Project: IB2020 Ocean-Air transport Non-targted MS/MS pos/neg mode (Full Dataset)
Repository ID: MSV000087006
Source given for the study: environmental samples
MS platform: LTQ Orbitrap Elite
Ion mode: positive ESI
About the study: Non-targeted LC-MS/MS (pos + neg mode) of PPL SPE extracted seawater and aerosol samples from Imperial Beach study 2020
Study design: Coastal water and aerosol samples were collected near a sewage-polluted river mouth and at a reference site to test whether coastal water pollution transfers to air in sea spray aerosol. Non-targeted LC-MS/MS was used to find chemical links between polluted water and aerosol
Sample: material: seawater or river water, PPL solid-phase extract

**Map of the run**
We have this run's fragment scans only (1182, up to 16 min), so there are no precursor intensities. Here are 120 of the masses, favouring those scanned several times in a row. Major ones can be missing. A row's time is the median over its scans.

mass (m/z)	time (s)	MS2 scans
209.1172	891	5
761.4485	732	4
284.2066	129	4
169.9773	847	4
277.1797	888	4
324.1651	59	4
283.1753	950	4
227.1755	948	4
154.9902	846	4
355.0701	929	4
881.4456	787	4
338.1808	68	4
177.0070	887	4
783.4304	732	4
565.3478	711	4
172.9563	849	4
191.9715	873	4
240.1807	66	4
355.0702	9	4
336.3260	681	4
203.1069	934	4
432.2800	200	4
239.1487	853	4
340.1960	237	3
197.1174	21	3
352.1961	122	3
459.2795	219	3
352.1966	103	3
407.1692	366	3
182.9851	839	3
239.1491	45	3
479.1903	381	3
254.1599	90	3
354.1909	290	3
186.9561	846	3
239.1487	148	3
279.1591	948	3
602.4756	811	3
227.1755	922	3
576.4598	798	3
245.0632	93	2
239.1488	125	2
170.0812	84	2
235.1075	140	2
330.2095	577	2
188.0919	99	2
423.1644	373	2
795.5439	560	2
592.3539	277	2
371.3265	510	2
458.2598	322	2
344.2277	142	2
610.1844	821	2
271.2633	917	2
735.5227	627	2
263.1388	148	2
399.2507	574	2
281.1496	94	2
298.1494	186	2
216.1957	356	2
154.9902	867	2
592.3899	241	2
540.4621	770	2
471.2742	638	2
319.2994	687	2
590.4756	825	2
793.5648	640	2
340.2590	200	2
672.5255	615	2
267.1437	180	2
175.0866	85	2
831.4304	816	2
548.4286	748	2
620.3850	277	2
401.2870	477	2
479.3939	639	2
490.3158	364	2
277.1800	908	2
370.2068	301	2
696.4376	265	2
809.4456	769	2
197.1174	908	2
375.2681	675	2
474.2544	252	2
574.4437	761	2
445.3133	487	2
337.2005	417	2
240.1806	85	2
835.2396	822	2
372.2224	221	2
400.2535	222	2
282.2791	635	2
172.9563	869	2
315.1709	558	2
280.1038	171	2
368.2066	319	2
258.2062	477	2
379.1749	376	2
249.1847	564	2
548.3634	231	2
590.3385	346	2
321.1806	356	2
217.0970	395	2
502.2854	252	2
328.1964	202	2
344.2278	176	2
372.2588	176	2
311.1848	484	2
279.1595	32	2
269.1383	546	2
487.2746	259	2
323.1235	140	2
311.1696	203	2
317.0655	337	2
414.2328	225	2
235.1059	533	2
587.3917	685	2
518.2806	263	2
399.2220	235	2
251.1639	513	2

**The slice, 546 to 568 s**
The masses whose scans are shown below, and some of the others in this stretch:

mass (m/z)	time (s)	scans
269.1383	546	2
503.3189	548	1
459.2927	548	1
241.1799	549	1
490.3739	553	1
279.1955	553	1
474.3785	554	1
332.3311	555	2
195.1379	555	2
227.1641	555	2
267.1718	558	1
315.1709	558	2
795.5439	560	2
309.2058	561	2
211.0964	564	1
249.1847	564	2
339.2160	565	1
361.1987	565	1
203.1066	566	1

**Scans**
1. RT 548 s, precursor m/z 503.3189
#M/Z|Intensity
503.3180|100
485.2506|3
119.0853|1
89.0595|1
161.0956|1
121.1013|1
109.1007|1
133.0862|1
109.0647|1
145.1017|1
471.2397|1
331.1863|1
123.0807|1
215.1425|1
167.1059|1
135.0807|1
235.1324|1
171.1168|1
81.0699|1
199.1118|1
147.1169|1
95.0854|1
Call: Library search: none. No formula scored well. By mass alone: 119.0853 C9H11+, 109.1007 C8H13+, 109.0647 C7H9O+, 89.0595 C4H9O2+, 81.0699 C6H9+. Commonly read as 89.0595 (polyethylene glycol unit), though other structures fit.

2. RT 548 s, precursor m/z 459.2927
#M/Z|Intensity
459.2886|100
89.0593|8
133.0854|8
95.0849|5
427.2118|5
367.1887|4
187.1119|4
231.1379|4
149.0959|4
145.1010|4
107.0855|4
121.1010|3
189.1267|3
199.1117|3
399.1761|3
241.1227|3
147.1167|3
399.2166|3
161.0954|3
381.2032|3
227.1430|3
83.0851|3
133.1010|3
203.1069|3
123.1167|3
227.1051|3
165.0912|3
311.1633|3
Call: Likely formula C22H44O8 ([M+Na]+, ion C22H44NaO8+). A better scan would help confirm this.
Possible structures for C22H44O8 [M+Na]+ (probability):
  CCCCCCCCCCOCCOCCOCCOCCOCCOCC(=O)O, p=0.22
  none of these, p=0.78

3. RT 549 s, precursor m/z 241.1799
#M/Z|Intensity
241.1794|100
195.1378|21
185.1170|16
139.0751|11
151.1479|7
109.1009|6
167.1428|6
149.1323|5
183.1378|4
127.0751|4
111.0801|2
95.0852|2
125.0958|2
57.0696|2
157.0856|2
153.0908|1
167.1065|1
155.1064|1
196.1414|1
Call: Likely formula C14H24O3 ([M+H]+, ion C14H25O3+).

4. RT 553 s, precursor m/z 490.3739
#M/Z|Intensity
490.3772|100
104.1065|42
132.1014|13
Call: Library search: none. Candidate ion formulas, none certain: C26H52NO7+, score 0.77. By mass alone: 132.1014 C6H14NO2+, 104.1065 C5H14NO+. Commonly read as 104.1065 (choline), though other structures fit.

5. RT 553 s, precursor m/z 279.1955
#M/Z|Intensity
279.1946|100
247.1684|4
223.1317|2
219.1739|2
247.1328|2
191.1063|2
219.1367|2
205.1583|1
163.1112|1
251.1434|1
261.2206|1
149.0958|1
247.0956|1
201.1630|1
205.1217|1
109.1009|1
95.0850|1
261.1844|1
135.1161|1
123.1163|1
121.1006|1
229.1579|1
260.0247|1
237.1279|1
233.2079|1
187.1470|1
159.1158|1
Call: Ion formula C17H27O3+; adduct and structure open.

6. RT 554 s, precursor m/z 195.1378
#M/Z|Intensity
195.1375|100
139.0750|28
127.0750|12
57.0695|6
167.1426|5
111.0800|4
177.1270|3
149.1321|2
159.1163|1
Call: Ion formula C12H19O2+; adduct and structure open.

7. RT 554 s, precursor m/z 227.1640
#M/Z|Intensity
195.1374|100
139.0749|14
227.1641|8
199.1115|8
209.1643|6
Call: Likely formula C13H22O3 ([M+H]+, ion C13H23O3+).
Possible structures for C13H22O3 [M+H]+ (probability):
  Methyl dihydrojasmonate, CCCCCC1C(=O)CCC1CC(=O)OC, p=0.06
  none of these, p=0.94

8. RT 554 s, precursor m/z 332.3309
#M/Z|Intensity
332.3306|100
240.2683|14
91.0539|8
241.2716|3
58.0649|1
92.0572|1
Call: [M]+ of C23H42N: Benzyl-dimethyl-tetradecylammonium, CCCCCCCCCCCCCC[N+](C)(C)Cc1ccccc1, or an isomer much like it.

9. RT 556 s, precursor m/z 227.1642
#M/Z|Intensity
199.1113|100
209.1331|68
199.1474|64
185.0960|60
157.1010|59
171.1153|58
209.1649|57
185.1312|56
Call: Ion formula C13H23O3+; adduct and structure open. A better scan would help confirm this.

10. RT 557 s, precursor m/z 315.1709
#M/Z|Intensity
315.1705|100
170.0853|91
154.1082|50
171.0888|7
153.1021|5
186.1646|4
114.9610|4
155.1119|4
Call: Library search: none. No formula scored well. By mass alone: 154.1082 C6H12N5+, 153.1021 C8H13N2O+.

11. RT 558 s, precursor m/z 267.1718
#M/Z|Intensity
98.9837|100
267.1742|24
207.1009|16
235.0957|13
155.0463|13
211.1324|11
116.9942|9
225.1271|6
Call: [M+H]+ of C12H27O4P; best candidate, uncertain: Tributyl phosphate, CCCCOP(=O)(OCCCC)OCCCC. Class: Organic phosphoric acids and derivatives.
Possible structures for C12H27O4P [M+H]+ (probability):
  Tributyl phosphate, CCCCOP(=O)(OCCCC)OCCCC, p=0.60
  Triisobutyl phosphate, CC(C)COP(=O)(OCC(C)C)OCC(C)C, p=0.08
  none of these, p=0.32

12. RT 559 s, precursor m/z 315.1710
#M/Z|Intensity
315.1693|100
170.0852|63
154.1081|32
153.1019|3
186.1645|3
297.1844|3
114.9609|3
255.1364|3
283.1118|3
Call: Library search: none. No formula scored well. By mass alone: 154.1081 C6H12N5+, 153.1019 C8H13N2O+.

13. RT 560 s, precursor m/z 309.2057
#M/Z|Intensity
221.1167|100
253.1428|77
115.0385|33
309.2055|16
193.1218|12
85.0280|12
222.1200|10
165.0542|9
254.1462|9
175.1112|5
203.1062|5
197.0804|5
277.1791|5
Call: Likely formula C18H28O4 ([M+H]+, ion C18H29O4+).

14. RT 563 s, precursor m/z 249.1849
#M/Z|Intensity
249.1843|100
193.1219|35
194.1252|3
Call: [M+H]+ of C16H24O2, probably 3',5'-Bis(tert-butyl)-4'-hydroxyacetophenone, CC(=O)c1cc(C(C)(C)C)c(O)c(C(C)(C)C)c1.
Possible structures for C16H24O2 [M+H]+ (probability):
  3',5'-Bis(tert-butyl)-4'-hydroxyacetophenone, CC(=O)c1cc(C(C)(C)C)c(O)c(C(C)(C)C)c1, p=0.75
  1-(3,5-ditert-butyl-2-hydroxyphenyl)ethanone, CC(=O)c1cc(C(C)(C)C)cc(C(C)(C)C)c1O, p=0.03
  7-tert-butyl-2,2,8-trimethyl-3,4-dihydrochromen-6-ol, Cc1c2c(cc(O)c1C(C)(C)C)CCC(C)(C)O2, p=0.03
  none of these, p=0.19

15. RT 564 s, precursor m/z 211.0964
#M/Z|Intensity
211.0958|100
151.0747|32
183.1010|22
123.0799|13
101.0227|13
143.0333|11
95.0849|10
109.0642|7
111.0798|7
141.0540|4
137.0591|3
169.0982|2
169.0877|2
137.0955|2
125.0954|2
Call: Ion formula C11H15O4+; adduct and structure open.

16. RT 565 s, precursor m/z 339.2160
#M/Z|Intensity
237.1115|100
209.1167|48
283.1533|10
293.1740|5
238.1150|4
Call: Likely formula C19H30O5 ([M+H]+, ion C19H31O5+). Class: Carboxylic acids and derivatives.

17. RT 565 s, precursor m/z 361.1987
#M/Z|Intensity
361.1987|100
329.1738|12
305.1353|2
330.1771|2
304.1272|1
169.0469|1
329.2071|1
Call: Elutes with scan 16, and together they fit one molecule, C19H30O5, as [M+H]+ there and [M+Na]+ here. That would make the ion C19H30NaO5+.

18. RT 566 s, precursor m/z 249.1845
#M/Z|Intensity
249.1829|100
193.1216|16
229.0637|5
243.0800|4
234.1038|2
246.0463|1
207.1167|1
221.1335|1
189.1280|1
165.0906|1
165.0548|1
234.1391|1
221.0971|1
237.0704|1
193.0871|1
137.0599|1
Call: Peaks explained: 193.1216 C12H17O2+, 165.0906 C10H13O2+, 137.0599 C8H9O2+. Likely formula C16H24O2 ([M+H]+, ion C16H25O2+).
Possible structures for C16H24O2 [M+H]+ (probability):
  3',5'-Bis(tert-butyl)-4'-hydroxyacetophenone, CC(=O)c1cc(C(C)(C)C)c(O)c(C(C)(C)C)c1, p=0.14
  none of these, p=0.86

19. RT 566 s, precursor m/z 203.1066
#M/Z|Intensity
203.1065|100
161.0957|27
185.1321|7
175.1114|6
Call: Fragment formulas: 175.1114 C12H15O+, 161.0957 C11H13O+. Ion formula C13H15O2+; adduct and structure open.

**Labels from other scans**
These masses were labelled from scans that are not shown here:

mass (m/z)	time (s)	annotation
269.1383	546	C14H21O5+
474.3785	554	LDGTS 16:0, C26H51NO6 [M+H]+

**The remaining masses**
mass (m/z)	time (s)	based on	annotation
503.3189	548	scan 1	no label
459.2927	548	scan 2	probably C22H44O8 [M+Na]+
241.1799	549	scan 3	probably C14H24O3 [M+H]+
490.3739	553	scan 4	no label
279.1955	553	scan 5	C17H27O3+
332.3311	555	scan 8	Benzyl-dimethyl-tetradecylammonium or an isomer, C23H42N [M]+, usually a lab contaminant
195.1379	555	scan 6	C12H19O2+
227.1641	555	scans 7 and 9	probably C13H22O3 [M+H]+
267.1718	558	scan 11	tentatively Tributyl phosphate, C12H27O4P [M+H]+, usually a lab contaminant
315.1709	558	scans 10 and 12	no label
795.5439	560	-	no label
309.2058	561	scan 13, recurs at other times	probably C18H28O4 [M+H]+ (perhaps background, or a peak's tail)
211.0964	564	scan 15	C11H15O4+
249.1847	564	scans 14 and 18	likely 3',5'-Bis(tert-butyl)-4'-hydroxyacetophenone, C16H24O2 [M+H]+, usually a lab contaminant
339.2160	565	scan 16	probably C19H30O5 [M+H]+
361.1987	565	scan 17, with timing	probably [M+Na]+ of the molecule that gives 339.2160 (C19H30O5)
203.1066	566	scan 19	C13H15O2+

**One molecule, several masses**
- At 565 s, 2 masses probably come from one molecule, C19H30O5: 339.2160 [M+H]+ and 361.1987 [M+Na]+.